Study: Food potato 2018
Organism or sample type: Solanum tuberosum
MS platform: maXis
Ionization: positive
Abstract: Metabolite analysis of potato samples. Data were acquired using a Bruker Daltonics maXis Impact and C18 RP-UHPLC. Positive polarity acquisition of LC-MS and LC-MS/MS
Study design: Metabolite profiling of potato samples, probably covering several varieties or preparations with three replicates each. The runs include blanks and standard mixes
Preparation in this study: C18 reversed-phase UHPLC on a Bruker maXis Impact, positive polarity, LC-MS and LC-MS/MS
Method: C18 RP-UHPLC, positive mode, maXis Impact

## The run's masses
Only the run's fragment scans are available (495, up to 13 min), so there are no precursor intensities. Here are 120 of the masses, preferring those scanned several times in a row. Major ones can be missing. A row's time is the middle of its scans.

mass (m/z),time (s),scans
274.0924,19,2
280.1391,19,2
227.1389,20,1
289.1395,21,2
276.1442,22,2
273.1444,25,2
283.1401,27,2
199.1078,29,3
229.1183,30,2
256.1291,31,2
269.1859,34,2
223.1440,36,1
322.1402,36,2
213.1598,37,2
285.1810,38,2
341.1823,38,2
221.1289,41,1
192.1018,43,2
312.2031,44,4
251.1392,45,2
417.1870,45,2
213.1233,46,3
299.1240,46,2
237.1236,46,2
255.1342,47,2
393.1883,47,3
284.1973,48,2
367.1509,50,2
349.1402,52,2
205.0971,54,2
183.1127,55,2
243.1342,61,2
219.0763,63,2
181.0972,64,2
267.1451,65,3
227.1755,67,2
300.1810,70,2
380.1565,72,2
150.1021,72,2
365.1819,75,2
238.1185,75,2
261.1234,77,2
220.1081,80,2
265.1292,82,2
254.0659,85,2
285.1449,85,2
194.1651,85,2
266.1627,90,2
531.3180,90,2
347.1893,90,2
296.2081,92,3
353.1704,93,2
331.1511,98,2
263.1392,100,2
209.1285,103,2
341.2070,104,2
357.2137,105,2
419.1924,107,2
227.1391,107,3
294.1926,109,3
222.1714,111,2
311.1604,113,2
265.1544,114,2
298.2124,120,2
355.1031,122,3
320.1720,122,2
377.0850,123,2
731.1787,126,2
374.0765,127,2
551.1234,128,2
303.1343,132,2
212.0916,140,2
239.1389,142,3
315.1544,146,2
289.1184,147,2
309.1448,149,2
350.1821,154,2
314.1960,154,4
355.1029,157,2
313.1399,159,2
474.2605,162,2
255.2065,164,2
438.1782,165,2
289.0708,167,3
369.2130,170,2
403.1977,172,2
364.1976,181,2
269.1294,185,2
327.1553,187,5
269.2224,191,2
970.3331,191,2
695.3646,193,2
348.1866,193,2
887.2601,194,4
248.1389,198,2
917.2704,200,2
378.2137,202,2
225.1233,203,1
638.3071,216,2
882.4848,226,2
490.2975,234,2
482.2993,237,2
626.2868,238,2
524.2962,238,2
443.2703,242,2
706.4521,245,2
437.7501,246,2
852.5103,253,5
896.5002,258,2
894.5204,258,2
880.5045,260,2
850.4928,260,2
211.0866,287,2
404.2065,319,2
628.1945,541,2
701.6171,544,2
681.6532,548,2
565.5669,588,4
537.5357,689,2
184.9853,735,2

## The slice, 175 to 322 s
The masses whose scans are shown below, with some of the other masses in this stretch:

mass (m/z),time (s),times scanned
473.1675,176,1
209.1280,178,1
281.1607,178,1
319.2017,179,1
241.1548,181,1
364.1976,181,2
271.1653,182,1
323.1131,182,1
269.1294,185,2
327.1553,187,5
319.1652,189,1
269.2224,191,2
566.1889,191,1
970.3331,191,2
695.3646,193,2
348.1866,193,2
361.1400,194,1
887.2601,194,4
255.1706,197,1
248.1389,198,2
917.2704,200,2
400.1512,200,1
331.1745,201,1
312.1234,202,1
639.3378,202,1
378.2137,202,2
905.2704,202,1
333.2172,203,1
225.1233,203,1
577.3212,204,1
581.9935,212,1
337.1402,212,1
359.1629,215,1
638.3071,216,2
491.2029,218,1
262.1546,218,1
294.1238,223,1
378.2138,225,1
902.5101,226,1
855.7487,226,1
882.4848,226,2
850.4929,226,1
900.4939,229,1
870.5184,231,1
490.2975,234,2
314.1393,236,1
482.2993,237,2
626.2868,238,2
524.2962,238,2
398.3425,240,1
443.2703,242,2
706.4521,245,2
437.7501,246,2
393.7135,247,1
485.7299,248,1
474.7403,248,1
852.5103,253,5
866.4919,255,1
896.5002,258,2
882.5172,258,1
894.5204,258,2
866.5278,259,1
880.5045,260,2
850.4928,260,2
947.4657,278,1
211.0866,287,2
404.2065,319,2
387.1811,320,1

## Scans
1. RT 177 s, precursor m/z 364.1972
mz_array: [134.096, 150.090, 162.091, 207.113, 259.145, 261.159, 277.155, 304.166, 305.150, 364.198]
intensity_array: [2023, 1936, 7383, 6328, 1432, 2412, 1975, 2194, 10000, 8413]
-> Ion C17H26N5O4+, likely [M+H]+ of C17H25N5O4; structure open. A better scan would help confirm this. Confidence 0.75.
Peaks: 134.096 = C9H12N+; 150.090 = C9H12NO+; 162.091 = C10H12NO+; 207.113 = C11H15N2O2+ (loss of C6H11N3O2); 261.159 = C15H21N2O2+ (loss of C2H5N3O2); 277.155 = C15H21N2O3+ (loss of C2H5N3O); 304.166 = C16H22N3O3+ (loss of CH4N2O); 305.150 = C16H21N2O4+ (loss of CH5N3); 364.198 = C17H26N5O4+ (precursor)

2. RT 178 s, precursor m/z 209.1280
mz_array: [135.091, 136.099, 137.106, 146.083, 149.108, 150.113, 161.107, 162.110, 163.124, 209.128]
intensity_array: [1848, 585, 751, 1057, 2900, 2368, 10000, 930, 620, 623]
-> Composition C11H17N2O2+; not identified further. Confidence 0.99.
Peaks: 135.091 = C8H11N2+ (loss of C3H6O2); 146.083 = C9H10N2+•; 149.108 = C9H13N2+ (loss of C2H4O2); 161.107 = C10H13N2+ (loss of CH4O2); 163.124 = C10H15N2+ (loss of CH2O2); 209.128 = C11H17N2O2+ (precursor)

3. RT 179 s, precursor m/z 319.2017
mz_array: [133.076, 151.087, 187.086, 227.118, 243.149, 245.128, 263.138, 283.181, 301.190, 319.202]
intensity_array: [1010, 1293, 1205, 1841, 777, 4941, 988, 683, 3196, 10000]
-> Ion C18H27N2O3+, likely [M+H]+ of C18H26N2O3; structure open. Confidence 0.95.
Peaks: 133.076 = C8H9N2+ (loss of C10H18O3); 151.087 = C8H11N2O+ (loss of C10H16O2); 187.086 = C11H11N2O+ (loss of C7H16O2); 243.149 = C15H19N2O+ (loss of C3H8O2); 245.128 = C14H17N2O2+ (loss of C4H10O); 263.138 = C14H19N2O3+ (loss of C4H8); 283.181 = C18H23N2O+ (loss of 2 H2O); 301.190 = C18H25N2O2+ (loss of H2O); 319.202 = C18H27N2O3+ (precursor)

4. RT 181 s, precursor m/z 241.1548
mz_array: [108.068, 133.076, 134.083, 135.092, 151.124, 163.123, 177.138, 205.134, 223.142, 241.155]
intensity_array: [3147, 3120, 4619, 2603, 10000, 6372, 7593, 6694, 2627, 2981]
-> Ion C12H21N2O3+, likely [M+H]+ of C12H20N2O3; structure open. Confidence 0.99.
Peaks: 108.068 = C6H8N2+•; 134.083 = C8H10N2+•; 135.092 = C8H11N2+ (loss of C4H10O3); 151.124 = C9H15N2+ (loss of C3H6O3); 163.123 = C10H15N2+ (loss of C2H6O3); 177.138 = C11H17N2+ (loss of CH2O2 + H2O); 205.134 = C12H17N2O+ (loss of 2 H2O); 241.155 = C12H21N2O3+ (precursor)

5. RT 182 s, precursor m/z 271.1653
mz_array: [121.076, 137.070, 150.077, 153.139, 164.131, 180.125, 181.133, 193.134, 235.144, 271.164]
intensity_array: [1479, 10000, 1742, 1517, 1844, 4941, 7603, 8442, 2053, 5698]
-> Best formula C13H22N2O4 as [M+H]+; not identified further.
Peaks: 121.076 = C7H9N2+ (loss of C6H14O4); 137.070 = C7H9N2O+ (loss of C6H14O3); 153.139 = C9H17N2+ (loss of C4H6O4); 164.131 = C10H16N2+•; 180.125 = C10H16N2O+•; 181.133 = C10H17N2O+ (loss of C3H6O3); 193.134 = C11H17N2O+ (loss of C2H6O3); 235.144 = C13H19N2O2+ (loss of 2 H2O); 271.164 = C13H23N2O4+ (precursor)

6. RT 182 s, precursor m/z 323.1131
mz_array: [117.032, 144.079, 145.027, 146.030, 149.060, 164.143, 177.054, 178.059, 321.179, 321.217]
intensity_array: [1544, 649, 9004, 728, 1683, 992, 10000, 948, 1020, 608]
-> Ion C16H19O7+, likely [M+H]+ of C16H18O7; structure open. A better scan would help confirm this. Confidence 0.75.
Peaks: 145.027 = C9H5O2+ (loss of C7H14O5); 149.060 = C9H9O2+ (loss of C7H10O5); 177.054 = C10H9O3+ (loss of C6H10O4)

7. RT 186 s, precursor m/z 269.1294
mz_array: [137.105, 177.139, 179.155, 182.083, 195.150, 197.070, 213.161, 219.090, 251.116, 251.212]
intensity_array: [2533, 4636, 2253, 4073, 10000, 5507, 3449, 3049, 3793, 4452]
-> Composition C16H17N2O2+; not identified further. A better scan would help confirm this.

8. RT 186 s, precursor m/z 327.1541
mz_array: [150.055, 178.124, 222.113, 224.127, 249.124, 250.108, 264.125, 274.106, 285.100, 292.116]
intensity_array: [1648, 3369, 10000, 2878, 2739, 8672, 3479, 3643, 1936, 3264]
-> Tentative composition C15H23N2O6+. Confidence 0.76.
Peaks: 150.055 = C8H8NO2+ (loss of C7H15NO4); 222.113 = C12H16NO3+ (loss of C3H7NO3); 224.127 = C12H18NO3+ (loss of C3H5NO3); 249.124 = C13H17N2O3+ (loss of C2H6O3); 250.108 = C13H16NO4+ (loss of C2H7NO2); 274.106 = C15H16NO4+ (loss of 2 H2O + NH3); 292.116 = C15H18NO5+ (loss of H2O + NH3)

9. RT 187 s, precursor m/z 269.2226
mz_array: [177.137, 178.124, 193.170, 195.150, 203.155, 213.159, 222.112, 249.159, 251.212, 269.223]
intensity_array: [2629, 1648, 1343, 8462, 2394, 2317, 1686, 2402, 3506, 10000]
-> Tentative composition C15H29N2O2+. Confidence 0.65.
Peaks: 193.170 = C12H21N2+ (loss of C3H8O2); 195.150 = C11H19N2O+ (loss of C4H10O); 203.155 = C13H19N2+; 213.159 = C11H21N2O2+ (loss of C4H8); 251.212 = C15H27N2O+ (loss of H2O); 269.223 = C15H29N2O2+ (precursor)

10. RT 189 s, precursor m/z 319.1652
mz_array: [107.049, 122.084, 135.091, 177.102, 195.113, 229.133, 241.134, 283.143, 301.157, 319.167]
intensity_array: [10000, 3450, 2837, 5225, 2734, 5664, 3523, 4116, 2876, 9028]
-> Neutral losses: 2 H2O to 283.143. Candidate ion formulas, none certain: C17H23N2O4+ 0.89. Top candidate: [M+H]+ of C17H22N2O4. Assuming C17H23N2O4+: fragments: 283.143 C17H19N2O2+, 241.134 C15H17N2O+, 229.133 C14H17N2O+, 195.113 C10H15N2O2+, 177.102 C10H13N2O+, 135.091 C8H11N2+, 107.049 C7H7O+.

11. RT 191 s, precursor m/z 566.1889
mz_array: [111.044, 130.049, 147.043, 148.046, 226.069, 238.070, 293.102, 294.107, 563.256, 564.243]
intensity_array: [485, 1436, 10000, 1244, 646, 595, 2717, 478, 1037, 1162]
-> Tentative composition C26H32NO13+. Confidence 0.51.
Peaks: 111.044 = C6H7O2+; 130.049 = C5H8NO3+; 147.043 = C9H7O2+; 238.070 = C11H12NO5+; 293.102 = C15H17O6+

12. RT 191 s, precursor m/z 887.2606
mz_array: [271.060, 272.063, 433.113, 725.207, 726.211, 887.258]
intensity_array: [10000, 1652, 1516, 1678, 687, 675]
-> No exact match. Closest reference: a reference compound, COc1cc(-c2[o+]c3cccc(OC4OC(CO)C(O)C(O)C4O)c3cc2OC2OC(COC3OC(C)C(OC(=O)C=Cc4ccc(O)cc4)C(O)C3O)C(O)C(O)C2O)cc(O)c1O ([M]+ 917.2710), shifted by -30.0106 (-CH2O). That gives C42H47O21+.
Peaks: 271.060 = C15H11O5+; 433.113 = C21H21O10+; 725.207 = C36H37O16+ (loss of C6H10O5); 887.258 = C42H47O21+ (precursor)

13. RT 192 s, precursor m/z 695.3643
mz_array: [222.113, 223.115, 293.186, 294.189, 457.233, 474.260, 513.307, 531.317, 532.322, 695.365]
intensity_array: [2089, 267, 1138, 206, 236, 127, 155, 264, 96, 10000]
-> Ion C37H51N4O9+, likely [M+H]+ of C37H50N4O9; structure open. Confidence 0.99. Likely class: Phenols.
Chance of each structure for C37H50N4O9 [M+H]+: NCCCN(CCCCN(CCCNC(=O)CCc1ccc(O)c(O)c1)C(=O)CCc1ccc(O)c(O)c1)C(=O)CCc1ccc(O)c(O)c1, p=0.19; O=C(CCc1ccc(O)c(O)c1)NCCCNCCCCN(CCCNC(=O)CCc1ccc(O)c(O)c1)C(=O)CCc1ccc(O)c(O)c1 (in silico), p=0.19; other, p=0.62
Peaks: 222.113 = C12H16NO3+; 293.186 = C16H25N2O3+; 457.233 = C25H33N2O6+; 474.260 = C25H36N3O6+; 531.317 = C28H43N4O6+ (loss of C9H8O3); 695.365 = C37H51N4O9+ (precursor)

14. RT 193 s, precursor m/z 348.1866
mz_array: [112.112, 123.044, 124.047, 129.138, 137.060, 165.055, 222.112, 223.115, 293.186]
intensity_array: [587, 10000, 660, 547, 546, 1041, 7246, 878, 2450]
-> Low-mass fragments fit 129.138 C7H17N2+, 112.112 C7H14N+.

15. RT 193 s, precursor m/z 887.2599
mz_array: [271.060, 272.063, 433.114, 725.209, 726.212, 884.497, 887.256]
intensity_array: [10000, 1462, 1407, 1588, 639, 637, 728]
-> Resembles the [M]+ spectrum of a known compound (COc1cc(-c2[o+]c3cccc(OC4OC(CO)C(O)C(O)C4O)c3cc2OC2OC(COC3OC(C)C(OC(=O)C=Cc4ccc(O)cc4)C(O)C3O)C(O)C(O)C2O)cc(O)c1O, m/z 917.2710); the precursor differs by -CH2O. Ion formula C42H47O21+.
Peaks: 271.060 = C15H11O5+; 433.114 = C21H21O10+; 725.209 = C36H37O16+ (loss of C6H10O5); 887.256 = C42H47O21+ (precursor)

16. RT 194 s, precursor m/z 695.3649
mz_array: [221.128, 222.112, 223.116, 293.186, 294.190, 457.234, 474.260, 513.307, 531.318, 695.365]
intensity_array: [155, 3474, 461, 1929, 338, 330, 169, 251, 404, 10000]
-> Ion C37H51N4O9+, likely [M+H]+ of C37H50N4O9; structure open. Confidence 0.99. Likely class: Phenols.
Chance of each structure for C37H50N4O9 [M+H]+: NCCCN(CCCCN(CCCNC(=O)CCc1ccc(O)c(O)c1)C(=O)CCc1ccc(O)c(O)c1)C(=O)CCc1ccc(O)c(O)c1, p=0.19; O=C(CCc1ccc(O)c(O)c1)NCCCNCCCCN(CCCNC(=O)CCc1ccc(O)c(O)c1)C(=O)CCc1ccc(O)c(O)c1 (in silico), p=0.19; other, p=0.62
Peaks: 221.128 = C12H17N2O2+; 222.112 = C12H16NO3+; 293.186 = C16H25N2O3+; 457.234 = C25H33N2O6+; 474.260 = C25H36N3O6+; 695.365 = C37H51N4O9+ (precursor)

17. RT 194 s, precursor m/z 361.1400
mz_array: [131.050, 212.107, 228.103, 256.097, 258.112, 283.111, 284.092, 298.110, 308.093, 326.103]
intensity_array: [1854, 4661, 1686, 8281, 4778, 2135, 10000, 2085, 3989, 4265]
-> Ion C18H21N2O6+, likely [M+H]+ of C18H20N2O6; structure open. A better scan would help confirm this. Confidence 0.80.
Peaks: 131.050 = C9H7O+; 212.107 = C14H14NO+ (loss of C4H7NO5); 256.097 = C15H14NO3+ (loss of C3H7NO3); 258.112 = C15H16NO3+ (loss of C3H5NO3); 284.092 = C16H14NO4+ (loss of C2H7NO2); 326.103 = C18H16NO5+ (loss of H2O + NH3)

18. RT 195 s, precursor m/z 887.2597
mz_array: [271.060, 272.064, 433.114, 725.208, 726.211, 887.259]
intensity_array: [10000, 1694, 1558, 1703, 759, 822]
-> Ion C42H47O21+, likely [M]+ of C42H47O21; structure open. Confidence 0.92.
Chance of each structure for C42H47O21 [M]+: Pelargonidin 3-(4'''-p-coumarylrutinoside)-5-glucoside, CC1OC(OCC2OC(Oc3cc4c(OC5OC(CO)C(O)C(O)C5O)cc(O)cc4[o+]c3-c3ccc(O)cc3)C(O)C(O)C2O)C(O)C(O)C1OC(=O)C=Cc1ccc(O)cc1, p=0.46; other, p=0.54
Peaks: 271.060 = C15H11O5+; 433.114 = C21H21O10+; 725.208 = C36H37O16+ (loss of C6H10O5); 887.259 = C42H47O21+ (precursor)

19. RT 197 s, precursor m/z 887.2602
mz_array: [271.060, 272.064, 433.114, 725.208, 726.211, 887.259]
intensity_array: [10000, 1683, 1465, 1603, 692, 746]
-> Ion C42H47O21+, likely [M]+ of C42H47O21; structure open. Confidence 0.92.
Chance of each structure for C42H47O21 [M]+: Pelargonidin 3-(4'''-p-coumarylrutinoside)-5-glucoside, CC1OC(OCC2OC(Oc3cc4c(OC5OC(CO)C(O)C(O)C5O)cc(O)cc4[o+]c3-c3ccc(O)cc3)C(O)C(O)C2O)C(O)C(O)C1OC(=O)C=Cc1ccc(O)cc1, p=0.46; other, p=0.54
Peaks: 271.060 = C15H11O5+; 433.114 = C21H21O10+; 725.208 = C36H37O16+ (loss of C6H10O5); 887.259 = C42H47O21+ (precursor)

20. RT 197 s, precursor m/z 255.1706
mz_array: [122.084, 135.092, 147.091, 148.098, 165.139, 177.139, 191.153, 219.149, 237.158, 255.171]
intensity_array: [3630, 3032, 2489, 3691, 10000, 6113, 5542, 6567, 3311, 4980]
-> Ion C13H23N2O3+, likely [M+H]+ of C13H22N2O3; structure open. Confidence 0.79.
Peaks: 122.084 = C7H10N2+•; 135.092 = C8H11N2+ (loss of C5H12O3); 165.139 = C10H17N2+ (loss of C3H6O3); 177.139 = C11H17N2+ (loss of C2H6O3); 191.153 = C12H19N2+ (loss of CH2O2 + H2O); 219.149 = C13H19N2O+ (loss of 2 H2O); 237.158 = C13H21N2O2+ (loss of H2O); 255.171 = C13H23N2O3+ (precursor)

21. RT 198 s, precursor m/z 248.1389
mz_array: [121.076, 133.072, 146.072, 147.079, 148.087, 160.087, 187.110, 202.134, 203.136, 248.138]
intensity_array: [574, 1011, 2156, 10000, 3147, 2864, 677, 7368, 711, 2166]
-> Ion C13H18N3O2+, likely [M+H]+ of C13H17N3O2; structure open. Confidence 0.97.
Peaks: 121.076 = C7H9N2+ (loss of C6H9NO2); 146.072 = C8H8N3+ (loss of C5H10O2); 147.079 = C8H9N3+•; 148.087 = C8H10N3+ (loss of C5H8O2); 160.087 = C9H10N3+ (loss of C4H8O2); 202.134 = C12H16N3+ (loss of CH2O2); 248.138 = C13H18N3O2+ (precursor)

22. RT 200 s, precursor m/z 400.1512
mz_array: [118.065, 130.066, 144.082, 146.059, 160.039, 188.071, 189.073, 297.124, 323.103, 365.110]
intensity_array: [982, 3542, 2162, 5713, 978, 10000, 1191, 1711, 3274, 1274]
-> Ion C20H22N3O6+, likely [M+H]+ of C20H21N3O6; structure open. Confidence 0.91. Likely class: Carboxylic acids and derivatives.
Peaks: 118.065 = C8H8N+; 146.059 = C9H8NO+; 160.039 = C9H6NO2+; 188.071 = C11H10NO2+; 297.124 = C17H17N2O3+ (loss of C3H5NO3); 323.103 = C18H15N2O4+ (loss of C2H7NO2)

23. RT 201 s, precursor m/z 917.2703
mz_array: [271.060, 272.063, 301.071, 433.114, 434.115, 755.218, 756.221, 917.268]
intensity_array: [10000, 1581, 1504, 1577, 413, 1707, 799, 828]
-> Ion C43H49O22+, likely [M]+ of C43H49O22; structure open. Confidence 0.86. Likely class: Flavonoids.
Chance of each structure for C43H49O22 [M]+: Pelargonidin 3-(4'''-feruloylrutinoside)-5-glucoside, COc1cc(C=CC(=O)OC2C(C)OC(OCC3OC(Oc4cc5c(OC6OC(CO)C(O)C(O)C6O)cc(O)cc5[o+]c4-c4ccc(O)cc4)C(O)C(O)C3O)C(O)C2O)ccc1O, p=0.27; other, p=0.73
Peaks: 271.060 = C15H11O5+; 301.071 = C16H13O6+; 433.114 = C21H21O10+; 755.218 = C37H39O17+ (loss of C6H10O5); 917.268 = C43H49O22+ (precursor)

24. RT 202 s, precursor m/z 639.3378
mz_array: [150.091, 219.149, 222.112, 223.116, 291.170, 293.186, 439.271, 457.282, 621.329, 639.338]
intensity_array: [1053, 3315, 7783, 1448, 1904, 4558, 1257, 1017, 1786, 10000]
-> Tentative composition C34H47N4O8+. Confidence 0.56.
Peaks: 150.091 = C9H12NO+; 219.149 = C13H19N2O+; 222.112 = C12H16NO3+; 291.170 = C16H23N2O3+; 293.186 = C16H25N2O3+; 439.271 = C25H35N4O3+; 621.329 = C34H45N4O7+ (loss of H2O); 639.338 = C34H47N4O8+ (precursor)

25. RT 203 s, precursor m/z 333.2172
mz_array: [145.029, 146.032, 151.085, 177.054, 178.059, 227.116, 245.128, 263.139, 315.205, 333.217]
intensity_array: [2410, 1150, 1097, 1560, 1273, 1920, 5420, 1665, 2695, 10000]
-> Ion C19H29N2O3+, likely [M+H]+ of C19H28N2O3; structure open. Confidence 0.78.
Peaks: 145.029 = C9H5O2+ (loss of C10H24N2O); 177.054 = C10H9O3+ (loss of C9H20N2); 245.128 = C14H17N2O2+ (loss of C5H12O); 263.139 = C14H19N2O3+ (loss of C5H10); 315.205 = C19H27N2O2+ (loss of H2O); 333.217 = C19H29N2O3+ (precursor)

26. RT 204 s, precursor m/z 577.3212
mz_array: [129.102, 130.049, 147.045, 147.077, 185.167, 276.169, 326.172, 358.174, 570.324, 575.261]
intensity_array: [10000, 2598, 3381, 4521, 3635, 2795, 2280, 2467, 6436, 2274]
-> Low-mass fragments fit 130.049 C5H8NO3+.

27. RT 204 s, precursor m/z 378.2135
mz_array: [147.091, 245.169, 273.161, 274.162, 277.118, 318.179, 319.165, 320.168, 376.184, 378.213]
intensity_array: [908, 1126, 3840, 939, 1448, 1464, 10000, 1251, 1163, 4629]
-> Ion C18H28N5O4+, likely [M+H]+ of C18H27N5O4; structure open. A better scan would help confirm this. Confidence 0.71.
Peaks: 147.091 = C9H11N2+; 277.118 = C14H17N2O4+ (loss of C4H11N3); 318.179 = C17H24N3O3+ (loss of CH4N2O); 319.165 = C17H23N2O4+ (loss of CH5N3); 378.213 = C18H28N5O4+ (precursor)

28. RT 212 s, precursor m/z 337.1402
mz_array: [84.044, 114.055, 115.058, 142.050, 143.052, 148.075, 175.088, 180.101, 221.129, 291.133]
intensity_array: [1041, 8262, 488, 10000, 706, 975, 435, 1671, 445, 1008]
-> Neutral losses: CH2O2 to 291.133. Low-mass fragments fit 142.050 C6H8NO3+, 114.055 C5H8NO2+, 84.044 C4H6NO+.

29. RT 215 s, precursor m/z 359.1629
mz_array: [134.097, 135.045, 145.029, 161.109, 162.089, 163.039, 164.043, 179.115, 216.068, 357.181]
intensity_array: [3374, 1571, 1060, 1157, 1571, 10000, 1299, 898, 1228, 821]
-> Tentative composition C19H23N2O5+. Confidence 0.63.
Peaks: 134.097 = C9H12N+; 135.045 = C8H7O2+; 163.039 = C9H7O3+ (loss of C10H16N2O2)

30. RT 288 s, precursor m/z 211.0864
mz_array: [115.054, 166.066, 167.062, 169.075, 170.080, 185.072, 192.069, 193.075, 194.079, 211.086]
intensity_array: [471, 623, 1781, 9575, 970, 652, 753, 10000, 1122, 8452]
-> 1-acetyl beta carboline, C13H10N2O, [M+H]+, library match (level 2). SMILES CC(=O)c1nccc2c1[nH]c1ccccc12. Belongs to Alkaloids and derivatives > Harmala alkaloids.
Peaks: 169.075 = C11H9N2+ (loss of C2H2O); 193.075 = C13H9N2+ (loss of H2O); 211.086 = C13H11N2O+ (precursor)

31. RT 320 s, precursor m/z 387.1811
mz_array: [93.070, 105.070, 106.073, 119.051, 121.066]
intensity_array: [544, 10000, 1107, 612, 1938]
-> [M+H]+ of C22H26O6; best candidate, uncertain: Cc1ccc(C2OC3COC(c4ccc(C)cc4)OC3C(C(O)CO)O2)cc1. A better scan would help confirm this. Confidence 0.59.
Chance of each structure for C22H26O6 [M+H]+: Cc1ccc(C2OC3COC(c4ccc(C)cc4)OC3C(C(O)CO)O2)cc1, p=0.59; Cc1ccccc1C1OC2COC(c3ccccc3C)OC2C(C(O)CO)O1, p=0.03; other, p=0.38
Peaks: 93.070 = C7H9+; 105.070 = C8H9+

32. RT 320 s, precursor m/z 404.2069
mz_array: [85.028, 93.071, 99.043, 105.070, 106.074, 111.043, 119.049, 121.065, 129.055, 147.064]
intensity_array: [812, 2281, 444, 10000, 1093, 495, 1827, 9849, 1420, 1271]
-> Elutes with scan 31, and together they fit one molecule, C22H26O6, as [M+H]+ there and [M+NH4]+ here. That would make the ion C22H30NO6+.
Chance of each structure for C22H26O6 [M+NH4]+: Cc1ccc(C2OC3COC(c4ccc(C)cc4)OC3C(C(O)CO)O2)cc1, p=0.47; Cc1ccc(C2OCC(C(O)C(O)C3COC(c4ccc(C)cc4)O3)O2)cc1, p=0.09; Cc1ccccc1C1OC2COC(c3ccccc3C)OC2C(C(O)CO)O1, p=0.04; Cc1ccc(C2OCC(C3OC(c4ccc(C)cc4)OC3C(O)CO)O2)cc1, p=0.03; other, p=0.37
Peaks: 85.028 = C4H5O2+; 105.070 = C8H9+; 119.049 = C8H7O+; 121.065 = C8H9O+; 129.055 = C6H9O3+; 147.064 = C6H11O4+

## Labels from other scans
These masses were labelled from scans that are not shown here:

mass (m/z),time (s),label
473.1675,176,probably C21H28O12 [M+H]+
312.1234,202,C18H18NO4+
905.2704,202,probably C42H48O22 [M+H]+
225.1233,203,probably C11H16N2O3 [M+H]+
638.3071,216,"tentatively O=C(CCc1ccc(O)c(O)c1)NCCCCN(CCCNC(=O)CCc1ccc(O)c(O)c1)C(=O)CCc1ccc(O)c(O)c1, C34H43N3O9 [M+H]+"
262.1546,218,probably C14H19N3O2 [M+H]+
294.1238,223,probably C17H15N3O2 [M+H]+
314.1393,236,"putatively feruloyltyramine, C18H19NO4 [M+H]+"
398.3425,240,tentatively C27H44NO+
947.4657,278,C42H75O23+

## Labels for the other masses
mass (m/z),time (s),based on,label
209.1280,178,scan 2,C11H17N2O2+
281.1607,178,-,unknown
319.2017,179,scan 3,probably C18H26N2O3 [M+H]+
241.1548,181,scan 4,probably C12H20N2O3 [M+H]+
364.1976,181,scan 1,probably C17H25N5O4 [M+H]+
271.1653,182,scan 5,probably C13H22N2O4 [M+H]+
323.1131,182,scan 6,probably C16H18O7 [M+H]+
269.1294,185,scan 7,probably C16H17N2O2+
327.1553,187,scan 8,tentatively C15H23N2O6+
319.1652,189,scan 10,unknown
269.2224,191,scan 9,tentatively C15H29N2O2+
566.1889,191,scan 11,tentatively C26H32NO13+
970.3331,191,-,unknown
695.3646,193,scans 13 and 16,probably C37H50N4O9 [M+H]+
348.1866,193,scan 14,unknown
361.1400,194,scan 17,probably C18H20N2O6 [M+H]+
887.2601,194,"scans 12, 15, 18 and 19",probably C42H47O21 [M]+
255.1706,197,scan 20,probably C13H22N2O3 [M+H]+
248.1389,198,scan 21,probably C13H17N3O2 [M+H]+
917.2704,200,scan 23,probably C43H49O22 [M]+
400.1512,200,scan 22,probably C20H21N3O6 [M+H]+
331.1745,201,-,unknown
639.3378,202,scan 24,tentatively C34H47N4O8+
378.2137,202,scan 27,probably C18H27N5O4 [M+H]+
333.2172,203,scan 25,probably C19H28N2O3 [M+H]+
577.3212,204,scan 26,unknown
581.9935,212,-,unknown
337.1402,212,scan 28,unknown
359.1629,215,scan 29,tentatively C19H23N2O5+
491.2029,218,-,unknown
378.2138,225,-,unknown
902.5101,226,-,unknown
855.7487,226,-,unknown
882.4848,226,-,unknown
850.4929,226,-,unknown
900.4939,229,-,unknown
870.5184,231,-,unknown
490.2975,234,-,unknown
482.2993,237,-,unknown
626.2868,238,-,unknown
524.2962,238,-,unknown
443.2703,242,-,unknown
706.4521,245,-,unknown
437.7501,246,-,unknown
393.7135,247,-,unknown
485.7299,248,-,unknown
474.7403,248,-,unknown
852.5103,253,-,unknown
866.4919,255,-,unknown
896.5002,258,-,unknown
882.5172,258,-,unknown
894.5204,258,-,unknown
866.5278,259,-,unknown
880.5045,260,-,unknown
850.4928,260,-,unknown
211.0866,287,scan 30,"putatively 1-acetyl beta carboline, C13H10N2O [M+H]+"
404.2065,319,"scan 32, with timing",probably [M+NH4]+ of the molecule that gives 387.1811 (C22H26O6)
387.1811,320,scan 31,"tentatively Cc1ccc(C2OC3COC(c4ccc(C)cc4)OC3C(C(O)CO)O2)cc1, C22H26O6 [M+H]+"

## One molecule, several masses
- At 320 s, 2 masses probably come from one molecule, tentatively Cc1ccc(C2OC3COC(c4ccc(C)cc4)OC3C(C(O)CO)O2)cc1 (C22H26O6): 387.1811 [M+H]+ and 404.2065 [M+NH4]+.